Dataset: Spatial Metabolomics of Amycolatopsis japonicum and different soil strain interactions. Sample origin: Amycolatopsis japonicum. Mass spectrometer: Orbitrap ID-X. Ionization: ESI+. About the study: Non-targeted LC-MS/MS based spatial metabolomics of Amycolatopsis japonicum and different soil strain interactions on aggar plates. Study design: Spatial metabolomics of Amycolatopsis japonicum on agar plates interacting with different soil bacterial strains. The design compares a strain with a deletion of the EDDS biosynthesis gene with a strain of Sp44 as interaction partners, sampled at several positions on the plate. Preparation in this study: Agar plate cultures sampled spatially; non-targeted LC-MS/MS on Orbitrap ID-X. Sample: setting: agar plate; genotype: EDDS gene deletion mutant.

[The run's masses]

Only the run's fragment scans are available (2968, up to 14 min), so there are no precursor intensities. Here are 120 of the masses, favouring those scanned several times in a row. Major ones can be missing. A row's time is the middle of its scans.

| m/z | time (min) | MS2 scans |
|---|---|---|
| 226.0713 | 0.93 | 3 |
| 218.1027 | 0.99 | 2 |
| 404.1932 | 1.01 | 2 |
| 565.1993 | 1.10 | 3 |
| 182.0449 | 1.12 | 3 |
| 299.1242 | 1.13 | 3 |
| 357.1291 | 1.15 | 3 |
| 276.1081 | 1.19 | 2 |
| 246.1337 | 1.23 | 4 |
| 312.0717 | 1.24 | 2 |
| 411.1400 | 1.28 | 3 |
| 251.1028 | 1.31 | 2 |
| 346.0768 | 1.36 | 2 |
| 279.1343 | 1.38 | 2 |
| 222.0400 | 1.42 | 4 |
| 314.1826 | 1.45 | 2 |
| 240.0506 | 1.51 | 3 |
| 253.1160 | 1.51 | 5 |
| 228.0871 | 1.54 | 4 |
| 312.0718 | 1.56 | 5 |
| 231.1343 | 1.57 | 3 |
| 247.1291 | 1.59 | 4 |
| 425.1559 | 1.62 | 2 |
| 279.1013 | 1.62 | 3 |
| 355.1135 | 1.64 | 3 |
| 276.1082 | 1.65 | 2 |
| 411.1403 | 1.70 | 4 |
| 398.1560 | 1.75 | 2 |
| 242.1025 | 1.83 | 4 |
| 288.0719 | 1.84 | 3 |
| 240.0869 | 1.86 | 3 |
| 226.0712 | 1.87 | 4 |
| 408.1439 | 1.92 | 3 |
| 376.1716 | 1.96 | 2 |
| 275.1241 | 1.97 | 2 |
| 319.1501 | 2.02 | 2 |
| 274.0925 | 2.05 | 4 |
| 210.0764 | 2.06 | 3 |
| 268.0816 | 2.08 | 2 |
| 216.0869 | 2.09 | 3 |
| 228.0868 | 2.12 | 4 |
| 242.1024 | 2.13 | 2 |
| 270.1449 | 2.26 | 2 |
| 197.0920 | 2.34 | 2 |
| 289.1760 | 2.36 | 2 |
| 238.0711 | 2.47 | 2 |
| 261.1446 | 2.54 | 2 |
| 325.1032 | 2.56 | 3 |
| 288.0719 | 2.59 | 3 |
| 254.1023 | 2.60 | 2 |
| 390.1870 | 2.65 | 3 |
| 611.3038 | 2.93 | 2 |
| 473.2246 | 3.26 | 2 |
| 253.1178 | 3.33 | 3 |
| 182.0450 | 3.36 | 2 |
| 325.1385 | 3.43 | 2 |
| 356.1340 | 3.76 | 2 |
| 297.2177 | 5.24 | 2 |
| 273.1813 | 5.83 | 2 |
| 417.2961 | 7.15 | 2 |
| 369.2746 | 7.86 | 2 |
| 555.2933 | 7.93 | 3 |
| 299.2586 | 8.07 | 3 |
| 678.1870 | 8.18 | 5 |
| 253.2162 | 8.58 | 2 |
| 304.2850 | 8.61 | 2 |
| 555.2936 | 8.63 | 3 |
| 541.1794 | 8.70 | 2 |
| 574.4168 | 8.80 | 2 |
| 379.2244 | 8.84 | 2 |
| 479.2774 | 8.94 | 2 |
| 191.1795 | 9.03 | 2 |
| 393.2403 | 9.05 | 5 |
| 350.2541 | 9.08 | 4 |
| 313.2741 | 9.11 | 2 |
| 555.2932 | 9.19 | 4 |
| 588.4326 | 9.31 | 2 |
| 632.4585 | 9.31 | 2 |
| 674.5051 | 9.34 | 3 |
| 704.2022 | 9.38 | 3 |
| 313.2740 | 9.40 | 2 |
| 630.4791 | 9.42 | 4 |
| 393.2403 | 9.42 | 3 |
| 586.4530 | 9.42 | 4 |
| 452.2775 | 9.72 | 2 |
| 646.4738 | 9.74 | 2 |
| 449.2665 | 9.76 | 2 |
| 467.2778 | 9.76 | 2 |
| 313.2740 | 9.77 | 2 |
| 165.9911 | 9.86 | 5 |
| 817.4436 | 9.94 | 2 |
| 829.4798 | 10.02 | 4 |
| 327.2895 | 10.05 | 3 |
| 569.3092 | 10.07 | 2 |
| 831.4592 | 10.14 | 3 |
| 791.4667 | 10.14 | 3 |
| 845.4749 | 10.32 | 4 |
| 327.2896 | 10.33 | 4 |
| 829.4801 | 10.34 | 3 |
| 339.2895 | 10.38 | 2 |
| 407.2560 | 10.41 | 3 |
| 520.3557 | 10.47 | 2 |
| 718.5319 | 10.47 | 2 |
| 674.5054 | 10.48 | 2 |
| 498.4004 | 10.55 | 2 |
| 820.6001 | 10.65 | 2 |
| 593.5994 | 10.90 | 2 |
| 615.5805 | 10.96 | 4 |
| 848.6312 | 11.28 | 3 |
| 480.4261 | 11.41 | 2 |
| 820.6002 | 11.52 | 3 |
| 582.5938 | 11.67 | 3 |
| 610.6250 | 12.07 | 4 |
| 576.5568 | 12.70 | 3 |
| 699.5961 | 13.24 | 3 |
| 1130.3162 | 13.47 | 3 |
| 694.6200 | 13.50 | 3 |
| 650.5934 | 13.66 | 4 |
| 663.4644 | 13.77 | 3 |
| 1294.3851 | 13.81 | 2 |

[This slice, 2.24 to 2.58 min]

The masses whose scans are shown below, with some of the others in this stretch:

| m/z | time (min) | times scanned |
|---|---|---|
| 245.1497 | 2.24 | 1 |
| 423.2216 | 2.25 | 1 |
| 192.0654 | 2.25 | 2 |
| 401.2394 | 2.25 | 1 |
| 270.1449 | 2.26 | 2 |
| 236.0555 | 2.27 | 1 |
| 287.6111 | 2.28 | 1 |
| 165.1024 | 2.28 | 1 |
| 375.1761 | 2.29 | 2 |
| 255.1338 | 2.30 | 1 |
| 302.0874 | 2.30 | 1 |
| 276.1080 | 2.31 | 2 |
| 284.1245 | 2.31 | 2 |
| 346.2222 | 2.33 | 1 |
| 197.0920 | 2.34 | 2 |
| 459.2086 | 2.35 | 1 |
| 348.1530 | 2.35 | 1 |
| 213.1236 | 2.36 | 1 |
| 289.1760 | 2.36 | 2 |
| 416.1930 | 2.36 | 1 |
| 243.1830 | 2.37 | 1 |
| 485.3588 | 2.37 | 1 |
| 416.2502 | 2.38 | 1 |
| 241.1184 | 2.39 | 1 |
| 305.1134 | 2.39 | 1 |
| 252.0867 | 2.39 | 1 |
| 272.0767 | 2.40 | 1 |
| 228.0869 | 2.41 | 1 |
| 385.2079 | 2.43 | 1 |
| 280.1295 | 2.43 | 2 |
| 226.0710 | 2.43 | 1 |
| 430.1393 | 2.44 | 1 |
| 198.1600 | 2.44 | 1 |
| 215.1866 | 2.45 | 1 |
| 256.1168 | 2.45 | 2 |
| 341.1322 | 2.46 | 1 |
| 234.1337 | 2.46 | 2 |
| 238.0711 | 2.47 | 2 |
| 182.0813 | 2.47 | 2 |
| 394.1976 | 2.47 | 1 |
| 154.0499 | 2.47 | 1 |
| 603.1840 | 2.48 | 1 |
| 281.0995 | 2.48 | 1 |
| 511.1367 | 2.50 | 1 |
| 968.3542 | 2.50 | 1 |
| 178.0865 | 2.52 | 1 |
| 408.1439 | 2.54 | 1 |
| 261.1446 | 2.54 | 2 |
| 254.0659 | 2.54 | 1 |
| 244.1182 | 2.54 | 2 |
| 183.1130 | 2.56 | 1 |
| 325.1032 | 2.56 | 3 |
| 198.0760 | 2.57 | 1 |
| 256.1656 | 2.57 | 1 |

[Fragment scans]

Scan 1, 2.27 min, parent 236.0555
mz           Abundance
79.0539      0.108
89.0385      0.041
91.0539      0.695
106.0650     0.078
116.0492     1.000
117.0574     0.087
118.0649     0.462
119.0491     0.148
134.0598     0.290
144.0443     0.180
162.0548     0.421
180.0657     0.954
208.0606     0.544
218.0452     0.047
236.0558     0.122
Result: Ion C11H10NO5+, likely [M+H]+ of C11H9NO5; structure open.
Annotated peaks:
  79.0539 C6H7+
  89.0385 C7H5+
  91.0539 C7H7+
  106.0650 C7H8N+
  116.0492 C8H6N+
  118.0649 C8H8N+
  119.0491 C8H7O+
  134.0598 C8H8NO+
  144.0443 C9H6NO+
  162.0548 C9H8NO2+
  180.0657 C9H10NO3+
  208.0606 C10H10NO4+
  218.0452 C11H8NO4+
  236.0558 C11H10NO5+ (precursor)

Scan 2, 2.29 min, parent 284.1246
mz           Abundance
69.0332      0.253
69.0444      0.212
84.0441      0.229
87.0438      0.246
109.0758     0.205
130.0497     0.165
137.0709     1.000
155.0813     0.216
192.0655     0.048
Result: Ion C12H18N3O5+, likely [M+H]+ of C12H17N3O5; structure open. Likely class: Carboxylic acids and derivatives.
Candidates for C12H17N3O5 [M+H]+, with the chance of each:
  O=C(O)CCC(NC(=O)CCCn1cccn1)C(=O)O (in silico) (0.15)
  not listed (0.85)
Annotated peaks:
  69.0332 C4H5O+
  69.0444 C3H5N2+
  84.0441 C4H6NO+
  87.0438 C4H7O2+
  109.0758 C6H9N2+
  130.0497 C5H8NO3+
  137.0709 C7H9N2O+
  155.0813 C7H11N2O2+
  192.0655 C10H10NO3+

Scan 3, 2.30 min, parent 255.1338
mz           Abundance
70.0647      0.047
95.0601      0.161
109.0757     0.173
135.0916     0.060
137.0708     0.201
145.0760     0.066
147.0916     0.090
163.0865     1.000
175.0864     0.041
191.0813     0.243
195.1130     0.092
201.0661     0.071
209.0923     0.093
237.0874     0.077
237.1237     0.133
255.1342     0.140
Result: Best ion formula, uncertain: C12H19N2O4+.
Annotated peaks:
  70.0647 C4H8N+
  95.0601 C5H7N2+
  109.0757 C6H9N2+
  135.0916 C8H11N2+
  137.0708 C7H9N2O+
  145.0760 C9H9N2+
  147.0916 C9H11N2+
  163.0865 C9H11N2O+
  175.0864 C10H11N2O+
  191.0813 C10H11N2O2+
  195.1130 C10H15N2O2+
  209.0923 C10H13N2O3+
  237.1237 C12H17N2O3+
  255.1342 C12H19N2O4+ (precursor)

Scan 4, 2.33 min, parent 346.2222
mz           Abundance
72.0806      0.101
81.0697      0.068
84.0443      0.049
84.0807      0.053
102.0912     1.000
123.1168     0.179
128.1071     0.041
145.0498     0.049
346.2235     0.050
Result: Ion C17H32NO6+, likely [M+H]+ of C17H31NO6; structure open.
Candidates for C17H31NO6 [M+H]+, with the chance of each:
  CC1(C)CC(OC(=O)CCC(=O)OCCO)CC(C)(C)N1CCO (in silico) (0.16)
  CC1(C)CC(OCCOC(=O)CCC(=O)O)CC(C)(C)N1CCO (in silico) (0.05)
  not listed (0.79)
Annotated peaks:
  72.0806 C4H10N+
  81.0697 C6H9+
  84.0443 C4H6NO+
  84.0807 C5H10N+
  102.0912 C5H12NO+
  123.1168 C9H15+
  128.1071 C7H14NO+
  145.0498 C6H9O4+
  346.2235 C17H32NO6+ (precursor)

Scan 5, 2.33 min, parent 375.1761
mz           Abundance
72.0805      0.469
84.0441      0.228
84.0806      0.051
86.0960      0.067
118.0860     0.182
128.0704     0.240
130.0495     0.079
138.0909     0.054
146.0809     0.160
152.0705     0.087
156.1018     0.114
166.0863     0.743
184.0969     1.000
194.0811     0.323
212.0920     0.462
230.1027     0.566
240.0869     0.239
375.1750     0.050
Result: Ion C16H27N2O8+, likely [M+H]+ of C16H26N2O8; structure open. Likely class: Carboxylic acids and derivatives.
Annotated peaks:
  72.0805 C4H10N+
  84.0441 C4H6NO+
  84.0806 C5H10N+
  86.0960 C5H12N+
  118.0860 C5H12NO2+
  128.0704 C6H10NO2+
  130.0495 C5H8NO3+
  138.0909 C8H12NO+
  146.0809 C6H12NO3+
  152.0705 C8H10NO2+
  156.1018 C8H14NO2+
  166.0863 C9H12NO2+
  184.0969 C9H14NO3+
  194.0811 C10H12NO3+
  212.0920 C10H14NO4+
  230.1027 C10H16NO5+
  240.0869 C11H14NO5+
  375.1750 C16H27N2O8+ (precursor)

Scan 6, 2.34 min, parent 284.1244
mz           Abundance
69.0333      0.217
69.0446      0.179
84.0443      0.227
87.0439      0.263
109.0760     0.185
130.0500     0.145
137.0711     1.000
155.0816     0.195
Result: Ion C12H18N3O5+, likely [M+H]+ of C12H17N3O5; structure open. Likely class: Carboxylic acids and derivatives.
Candidates for C12H17N3O5 [M+H]+, with the chance of each:
  O=C(O)CCC(NC(=O)CCCn1cccn1)C(=O)O (in silico) (0.15)
  not listed (0.85)
Annotated peaks:
  69.0333 C4H5O+
  69.0446 C3H5N2+
  84.0443 C4H6NO+
  87.0439 C4H7O2+
  109.0760 C6H9N2+
  130.0500 C5H8NO3+
  137.0711 C7H9N2O+
  155.0816 C7H11N2O2+

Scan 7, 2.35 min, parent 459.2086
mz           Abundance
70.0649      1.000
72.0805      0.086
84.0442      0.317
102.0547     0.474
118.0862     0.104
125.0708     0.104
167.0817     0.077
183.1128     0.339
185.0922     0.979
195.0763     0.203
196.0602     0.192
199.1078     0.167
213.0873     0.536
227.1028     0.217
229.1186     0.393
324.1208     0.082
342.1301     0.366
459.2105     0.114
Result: Ion C19H31N4O9+, likely [M+H]+ of C19H30N4O9; structure open. Likely class: Polypeptides.
Candidates for C19H30N4O9 [M+H]+, with the chance of each:
  CC(C)C(NC(=O)C(CCC(=O)O)NC(=O)C1CCCN1C(=O)C(N)CC(=O)O)C(=O)O (in silico) (0.15)
  not listed (0.85)
Annotated peaks:
  70.0649 C4H8N+
  72.0805 C4H10N+
  84.0442 C4H6NO+
  102.0547 C4H8NO2+
  118.0862 C5H12NO2+
  125.0708 C6H9N2O+
  167.0817 C8H11N2O2+
  183.1128 C9H15N2O2+
  185.0922 C8H13N2O3+
  195.0763 C9H11N2O3+
  196.0602 C9H10NO4+
  199.1078 C9H15N2O3+
  213.0873 C9H13N2O4+
  227.1028 C10H15N2O4+
  229.1186 C10H17N2O4+
  342.1301 C14H20N3O7+
  459.2105 C19H31N4O9+ (precursor)

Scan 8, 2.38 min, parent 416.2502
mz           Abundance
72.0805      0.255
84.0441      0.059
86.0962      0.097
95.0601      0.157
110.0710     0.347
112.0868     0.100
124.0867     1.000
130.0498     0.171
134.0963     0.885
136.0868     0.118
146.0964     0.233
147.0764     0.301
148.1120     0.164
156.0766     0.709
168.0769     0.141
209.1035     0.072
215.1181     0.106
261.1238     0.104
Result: Best ion formula, uncertain: C18H34N5O6+. This spectrum alone may not be enough to confirm it.
Annotated peaks:
  72.0805 C4H10N+
  84.0441 C4H6NO+
  86.0962 C5H12N+
  95.0601 C5H7N2+
  110.0710 C5H8N3+
  112.0868 C5H10N3+
  124.0867 C6H10N3+
  130.0498 C5H8NO3+
  134.0963 C9H12N+
  136.0868 C7H10N3+
  146.0964 C10H12N+
  147.0764 C5H11N2O3+
  148.1120 C10H14N+
  156.0766 C6H10N3O2+
  168.0769 C7H10N3O2+
  209.1035 C9H13N4O2+
  215.1181 C13H15N2O+

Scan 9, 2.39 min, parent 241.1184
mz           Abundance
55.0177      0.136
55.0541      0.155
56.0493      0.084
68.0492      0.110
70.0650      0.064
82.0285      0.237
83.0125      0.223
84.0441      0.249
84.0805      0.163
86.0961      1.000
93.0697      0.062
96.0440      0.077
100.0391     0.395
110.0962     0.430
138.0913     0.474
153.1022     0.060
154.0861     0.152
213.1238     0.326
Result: Ion formula C11H17N2O4+; adduct and structure open. Likely class: Carboxylic acids and derivatives.
Annotated peaks:
  55.0177 C3H3O+
  55.0541 C4H7+
  56.0493 C3H6N+
  68.0492 C4H6N+
  70.0650 C4H8N+
  82.0285 C4H4NO+
  83.0125 C4H3O2+
  84.0441 C4H6NO+
  84.0805 C5H10N+
  86.0961 C5H12N+
  93.0697 C7H9+
  96.0440 C5H6NO+
  100.0391 C4H6NO2+
  110.0962 C7H12N+
  138.0913 C8H12NO+
  153.1022 C8H13N2O+
  154.0861 C8H12NO2+
  213.1238 C10H17N2O3+

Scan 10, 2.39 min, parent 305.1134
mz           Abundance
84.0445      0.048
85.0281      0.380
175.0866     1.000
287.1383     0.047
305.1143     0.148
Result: Best ion formula, uncertain: C15H17N2O5+. Another ion of the same compound would help confirm this.
Annotated peaks:
  84.0445 C4H6NO+
  85.0281 C4H5O2+
  175.0866 C10H11N2O+
  305.1143 C15H17N2O5+ (precursor)

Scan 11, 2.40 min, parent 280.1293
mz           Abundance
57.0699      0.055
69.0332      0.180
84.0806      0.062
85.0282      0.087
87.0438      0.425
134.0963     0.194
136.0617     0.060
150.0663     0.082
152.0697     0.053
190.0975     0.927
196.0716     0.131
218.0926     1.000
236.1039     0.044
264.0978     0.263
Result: Best ion formula, uncertain: C13H18N3O4+.
Annotated peaks:
  57.0699 C4H9+
  69.0332 C4H5O+
  84.0806 C5H10N+
  85.0282 C4H5O2+
  87.0438 C4H7O2+
  134.0963 C9H12N+
  150.0663 C7H8N3O+
  152.0697 C8H10NO2+
  190.0975 C10H12N3O+
  196.0716 C8H10N3O3+
  218.0926 C11H12N3O2+
  264.0978 C12H14N3O4+

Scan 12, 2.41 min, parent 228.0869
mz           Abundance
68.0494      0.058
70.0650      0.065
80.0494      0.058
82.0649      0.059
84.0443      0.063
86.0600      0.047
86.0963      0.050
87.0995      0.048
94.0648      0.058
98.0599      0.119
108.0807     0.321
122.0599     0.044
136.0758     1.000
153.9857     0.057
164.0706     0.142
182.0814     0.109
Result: Ion formula C10H14NO5+; adduct and structure open.
Annotated peaks:
  68.0494 C4H6N+
  70.0650 C4H8N+
  80.0494 C5H6N+
  82.0649 C5H8N+
  84.0443 C4H6NO+
  86.0600 C4H8NO+
  94.0648 C6H8N+
  98.0599 C5H8NO+
  108.0807 C7H10N+
  122.0599 C7H8NO+
  136.0758 C8H10NO+
  164.0706 C9H10NO2+
  182.0814 C9H12NO3+

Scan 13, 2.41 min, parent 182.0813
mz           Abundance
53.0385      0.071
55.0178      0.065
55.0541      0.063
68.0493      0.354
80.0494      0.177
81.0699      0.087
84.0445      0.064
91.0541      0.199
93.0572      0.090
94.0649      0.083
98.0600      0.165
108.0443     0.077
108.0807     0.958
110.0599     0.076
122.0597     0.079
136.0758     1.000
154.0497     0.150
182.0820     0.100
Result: Ion C9H12NO3+, likely [M+H]+ of C9H11NO3; structure open.
Annotated peaks:
  53.0385 C4H5+
  55.0178 C3H3O+
  55.0541 C4H7+
  68.0493 C4H6N+
  80.0494 C5H6N+
  81.0699 C6H9+
  84.0445 C4H6NO+
  91.0541 C7H7+
  94.0649 C6H8N+
  98.0600 C5H8NO+
  108.0443 C6H6NO+
  108.0807 C7H10N+
  110.0599 C6H8NO+
  122.0597 C7H8NO+
  136.0758 C8H10NO+
  154.0497 C7H8NO3+
  182.0820 C9H12NO3+ (precursor)

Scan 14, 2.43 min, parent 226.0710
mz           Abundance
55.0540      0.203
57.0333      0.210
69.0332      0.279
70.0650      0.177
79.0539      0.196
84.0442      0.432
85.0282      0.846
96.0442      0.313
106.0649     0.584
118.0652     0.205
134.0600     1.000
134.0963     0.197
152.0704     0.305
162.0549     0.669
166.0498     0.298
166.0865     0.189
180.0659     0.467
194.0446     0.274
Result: Ion formula C10H12NO5+; adduct and structure open.
Annotated peaks:
  55.0540 C4H7+
  57.0333 C3H5O+
  69.0332 C4H5O+
  70.0650 C4H8N+
  79.0539 C6H7+
  84.0442 C4H6NO+
  85.0282 C4H5O2+
  96.0442 C5H6NO+
  106.0649 C7H8N+
  118.0652 C8H8N+
  134.0600 C8H8NO+
  152.0704 C8H10NO2+
  162.0549 C9H8NO2+
  166.0498 C8H8NO3+
  180.0659 C9H10NO3+
  194.0446 C9H8NO4+

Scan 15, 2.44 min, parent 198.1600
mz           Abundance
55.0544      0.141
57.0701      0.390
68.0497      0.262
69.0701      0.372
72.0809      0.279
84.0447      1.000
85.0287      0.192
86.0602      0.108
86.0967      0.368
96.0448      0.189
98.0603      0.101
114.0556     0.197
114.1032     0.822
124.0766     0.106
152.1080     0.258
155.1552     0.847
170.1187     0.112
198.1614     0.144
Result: Ion formula C10H20N3O+; adduct and structure open. Another ion of the same compound would help confirm this.
Annotated peaks:
  55.0544 C4H7+
  57.0701 C4H9+
  68.0497 C4H6N+
  69.0701 C5H9+
  72.0809 C4H10N+
  84.0447 C4H6NO+
  86.0602 C4H8NO+
  86.0967 C5H12N+
  96.0448 C5H6NO+
  98.0603 C5H8NO+
  114.1032 C5H12N3+
  198.1614 C10H20N3O+ (precursor)

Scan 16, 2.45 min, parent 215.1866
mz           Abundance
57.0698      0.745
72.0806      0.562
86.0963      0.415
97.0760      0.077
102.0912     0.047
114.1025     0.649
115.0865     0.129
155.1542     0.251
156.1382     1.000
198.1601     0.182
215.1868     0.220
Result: Ion C10H23N4O+, likely [M+H]+ of C10H22N4O; structure open.
Candidates for C10H22N4O [M+H]+, with the chance of each:
  CC(C)CC(=O)NCCCCNC(=N)N (in silico) (0.10)
  N-[4-(diaminomethylideneamino)butyl]pentanamide, CCCCC(=O)NCCCCNC(=N)N (in silico) (0.03)
  not listed (0.87)
Annotated peaks:
  57.0698 C4H9+
  72.0806 C4H10N+
  86.0963 C5H12N+
  97.0760 C5H9N2+
  102.0912 C5H12NO+
  114.1025 C5H12N3+
  115.0865 C5H11N2O+
  155.1542 C9H19N2+
  156.1382 C9H18NO+
  198.1601 C10H20N3O+
  215.1868 C10H23N4O+ (precursor)

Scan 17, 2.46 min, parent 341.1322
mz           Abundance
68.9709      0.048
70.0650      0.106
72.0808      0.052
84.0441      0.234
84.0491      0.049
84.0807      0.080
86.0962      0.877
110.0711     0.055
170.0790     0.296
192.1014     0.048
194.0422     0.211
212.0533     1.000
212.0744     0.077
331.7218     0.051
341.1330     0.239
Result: Ion C13H22N2NaO7+, likely [M+Na]+ of C13H22N2O7; structure open. Likely class: Carboxylic acids and derivatives.
Annotated peaks:
  70.0650 C4H8N+
  72.0808 C4H10N+
  84.0441 C4H6NO+
  84.0807 C5H10N+
  86.0962 C5H12N+
  170.0790 C6H13NNaO3+
  192.1014 C11H14NO2+
  194.0422 C7H9NNaO4+
  212.0533 C7H11NNaO5+
  341.1330 C13H22N2NaO7+ (precursor)

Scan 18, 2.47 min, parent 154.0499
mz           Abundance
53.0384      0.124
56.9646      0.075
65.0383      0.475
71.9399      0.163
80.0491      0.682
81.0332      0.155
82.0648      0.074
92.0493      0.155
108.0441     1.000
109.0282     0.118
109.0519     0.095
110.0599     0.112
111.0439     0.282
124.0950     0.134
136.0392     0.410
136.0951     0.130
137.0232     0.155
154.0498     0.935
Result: Ion formula C7H8NO3+; adduct and structure open. Likely class: Benzene and substituted derivatives.
Annotated peaks:
  53.0384 C4H5+
  65.0383 C5H5+
  80.0491 C5H6N+
  81.0332 C5H5O+
  82.0648 C5H8N+
  92.0493 C6H6N+
  108.0441 C6H6NO+
  109.0282 C6H5O2+
  110.0599 C6H8NO+
  111.0439 C6H7O2+
  136.0392 C7H6NO2+
  137.0232 C7H5O3+
  154.0498 C7H8NO3+ (precursor)

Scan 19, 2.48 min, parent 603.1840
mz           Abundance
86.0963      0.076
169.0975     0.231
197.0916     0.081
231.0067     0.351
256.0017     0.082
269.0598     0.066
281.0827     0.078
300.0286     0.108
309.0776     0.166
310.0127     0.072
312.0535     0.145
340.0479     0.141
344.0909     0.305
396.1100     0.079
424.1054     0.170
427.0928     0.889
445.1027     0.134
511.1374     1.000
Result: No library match. No confident formula. Low-mass fragments fit 169.0975 C8H13N2O2+, 86.0963 C5H12N+.

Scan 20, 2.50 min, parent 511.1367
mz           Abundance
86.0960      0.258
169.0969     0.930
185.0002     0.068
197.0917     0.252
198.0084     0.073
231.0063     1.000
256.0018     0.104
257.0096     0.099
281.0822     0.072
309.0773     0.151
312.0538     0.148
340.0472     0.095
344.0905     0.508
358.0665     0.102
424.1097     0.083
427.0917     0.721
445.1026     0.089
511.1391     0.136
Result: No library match. No confident formula. Low-mass fragments fit 169.0969 C8H13N2O2+, 86.0960 C5H12N+. Commonly read as 86.0960 (leucine or isoleucine immonium), though other structures fit.

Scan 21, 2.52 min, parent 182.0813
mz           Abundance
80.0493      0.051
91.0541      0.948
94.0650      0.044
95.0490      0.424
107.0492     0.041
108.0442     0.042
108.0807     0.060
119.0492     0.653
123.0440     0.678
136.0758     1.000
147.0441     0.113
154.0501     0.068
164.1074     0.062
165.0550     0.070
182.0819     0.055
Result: Neutral formula C9H11NO3 ([M+H]+); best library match Tyrosine, SMILES NC(Cc1ccc(O)cc1)C(=O)O.
Annotated peaks:
  91.0541 C7H7+ benzyl/tropylium
  95.0490 C6H7O+ (piece *c1ccc(O)cc1)
  107.0492 C7H7O+ hydroxybenzyl
  119.0492 C8H7O+
  123.0440 C7H7O2+
  136.0758 C8H10NO+ tyrosine immonium
  147.0441 C9H7O2+
  165.0550 C9H9O3+
  182.0819 C9H12NO3+ (precursor)

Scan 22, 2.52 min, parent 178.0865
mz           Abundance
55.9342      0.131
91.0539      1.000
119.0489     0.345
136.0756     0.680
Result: Ion formula C10H12NO2+; adduct and structure open.
Annotated peaks:
  91.0539 C7H7+
  119.0489 C8H7O+
  136.0756 C8H10NO+

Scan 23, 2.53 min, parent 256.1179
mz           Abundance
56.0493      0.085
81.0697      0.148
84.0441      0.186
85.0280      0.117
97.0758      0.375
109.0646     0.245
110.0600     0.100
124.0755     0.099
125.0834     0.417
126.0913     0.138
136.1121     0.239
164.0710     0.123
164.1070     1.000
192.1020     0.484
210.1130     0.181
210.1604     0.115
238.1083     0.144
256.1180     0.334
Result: Best ion formula, uncertain: C12H18NO5+. Another ion of the same compound would help confirm this.
Annotated peaks:
  56.0493 C3H6N+
  81.0697 C6H9+
  84.0441 C4H6NO+
  85.0280 C4H5O2+
  109.0646 C7H9O+
  110.0600 C6H8NO+
  124.0755 C7H10NO+
  126.0913 C7H12NO+
  136.1121 C9H14N+
  164.0710 C9H10NO2+
  164.1070 C10H14NO+
  192.1020 C11H14NO2+
  210.1130 C11H16NO3+
  256.1180 C12H18NO5+ (precursor)

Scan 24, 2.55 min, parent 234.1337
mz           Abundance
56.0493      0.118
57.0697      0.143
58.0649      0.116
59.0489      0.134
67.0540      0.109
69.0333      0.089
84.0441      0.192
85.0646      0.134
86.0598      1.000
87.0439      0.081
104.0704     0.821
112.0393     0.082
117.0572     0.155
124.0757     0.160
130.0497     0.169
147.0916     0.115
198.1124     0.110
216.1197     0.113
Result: Formula C10H19NO5, ion [M+H]+. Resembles Hopantenic acid (CC(C)(CO)C(O)C(=O)NCCCC(=O)O) but not peak for peak; possibly an isomer.
Annotated peaks:
  57.0697 C4H9+
  59.0489 C3H7O+
  67.0540 C5H7+
  69.0333 C4H5O+
  84.0441 C4H6NO+
  85.0646 C5H9O+
  86.0598 C4H8NO+
  87.0439 C4H7O2+
  104.0704 C4H10NO2+
  112.0393 C5H6NO2+
  130.0497 C5H8NO3+
  198.1124 C10H16NO3+

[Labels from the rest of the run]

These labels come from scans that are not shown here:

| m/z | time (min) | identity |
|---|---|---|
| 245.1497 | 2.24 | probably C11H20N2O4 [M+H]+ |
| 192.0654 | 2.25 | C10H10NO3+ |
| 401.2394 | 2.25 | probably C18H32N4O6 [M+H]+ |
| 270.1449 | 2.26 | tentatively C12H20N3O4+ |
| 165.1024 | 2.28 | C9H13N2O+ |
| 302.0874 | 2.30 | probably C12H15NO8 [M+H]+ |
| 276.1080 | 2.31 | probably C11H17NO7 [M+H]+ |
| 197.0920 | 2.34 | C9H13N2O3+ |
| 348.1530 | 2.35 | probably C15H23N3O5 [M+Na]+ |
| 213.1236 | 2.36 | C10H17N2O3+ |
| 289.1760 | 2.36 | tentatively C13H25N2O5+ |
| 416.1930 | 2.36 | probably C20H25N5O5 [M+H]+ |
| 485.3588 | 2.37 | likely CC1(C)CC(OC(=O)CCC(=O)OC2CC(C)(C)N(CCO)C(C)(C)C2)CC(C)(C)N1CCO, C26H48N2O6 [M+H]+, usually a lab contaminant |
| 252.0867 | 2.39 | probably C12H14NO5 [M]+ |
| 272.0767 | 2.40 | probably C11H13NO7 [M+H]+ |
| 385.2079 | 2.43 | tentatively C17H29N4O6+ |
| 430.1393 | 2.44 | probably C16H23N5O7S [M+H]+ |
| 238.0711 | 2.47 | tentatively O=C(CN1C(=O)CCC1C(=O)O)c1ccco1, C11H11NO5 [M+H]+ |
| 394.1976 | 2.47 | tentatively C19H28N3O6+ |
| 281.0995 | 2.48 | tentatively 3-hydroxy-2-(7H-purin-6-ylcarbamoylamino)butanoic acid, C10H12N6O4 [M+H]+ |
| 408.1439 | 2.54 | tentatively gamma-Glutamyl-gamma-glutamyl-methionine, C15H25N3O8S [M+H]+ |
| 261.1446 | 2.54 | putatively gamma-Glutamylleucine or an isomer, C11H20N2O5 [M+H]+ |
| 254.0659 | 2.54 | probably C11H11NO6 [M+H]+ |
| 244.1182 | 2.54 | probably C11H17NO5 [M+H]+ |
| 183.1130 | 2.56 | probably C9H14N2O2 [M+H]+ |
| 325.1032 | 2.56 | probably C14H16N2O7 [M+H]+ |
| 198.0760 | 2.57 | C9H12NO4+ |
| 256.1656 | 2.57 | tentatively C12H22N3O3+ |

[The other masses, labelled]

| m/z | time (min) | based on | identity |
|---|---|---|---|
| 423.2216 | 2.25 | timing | probably [M+Na]+ of the molecule that gives 401.2394 (C18H32N4O6) |
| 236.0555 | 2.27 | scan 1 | probably C11H9NO5 [M+H]+ |
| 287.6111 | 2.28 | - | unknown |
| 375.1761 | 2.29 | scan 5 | probably C16H26N2O8 [M+H]+ |
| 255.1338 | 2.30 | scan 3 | tentatively C12H19N2O4+ |
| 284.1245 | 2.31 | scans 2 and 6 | probably C12H17N3O5 [M+H]+ |
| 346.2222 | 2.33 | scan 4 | probably C17H31NO6 [M+H]+ |
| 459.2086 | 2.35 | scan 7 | probably C19H30N4O9 [M+H]+ |
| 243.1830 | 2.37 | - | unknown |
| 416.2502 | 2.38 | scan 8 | tentatively C18H34N5O6+ |
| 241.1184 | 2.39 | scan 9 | C11H17N2O4+ |
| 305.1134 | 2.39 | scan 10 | tentatively C15H17N2O5+ |
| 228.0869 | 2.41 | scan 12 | C10H14NO5+ |
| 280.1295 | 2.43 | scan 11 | tentatively C13H18N3O4+ |
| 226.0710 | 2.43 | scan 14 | C10H12NO5+ |
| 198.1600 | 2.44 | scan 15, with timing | probably [M+H-NH3]+ of the molecule that gives 215.1866 (C10H22N4O) |
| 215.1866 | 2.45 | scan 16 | probably C10H22N4O [M+H]+ |
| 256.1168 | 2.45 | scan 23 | tentatively C12H18NO5+ |
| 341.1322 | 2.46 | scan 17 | probably C13H22N2O7 [M+Na]+ |
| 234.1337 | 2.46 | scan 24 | tentatively Hopantenic acid or an isomer, C10H19NO5 [M+H]+ |
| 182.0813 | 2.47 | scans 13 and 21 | putatively Tyrosine, C9H11NO3 [M+H]+ |
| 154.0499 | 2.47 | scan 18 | C7H8NO3+ |
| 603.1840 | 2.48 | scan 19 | unknown |
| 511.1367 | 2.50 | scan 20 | unknown |
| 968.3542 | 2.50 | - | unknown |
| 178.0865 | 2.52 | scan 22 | C10H12NO2+ |

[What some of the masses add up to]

- At 2.25 min, 2 masses probably come from one molecule, C18H32N4O6: 401.2394 [M+H]+ and 423.2216 [M+Na]+.
- At 2.45 min, 2 masses probably come from one molecule, C10H22N4O: 215.1866 [M+H]+ and 198.1600 [M+H-NH3]+.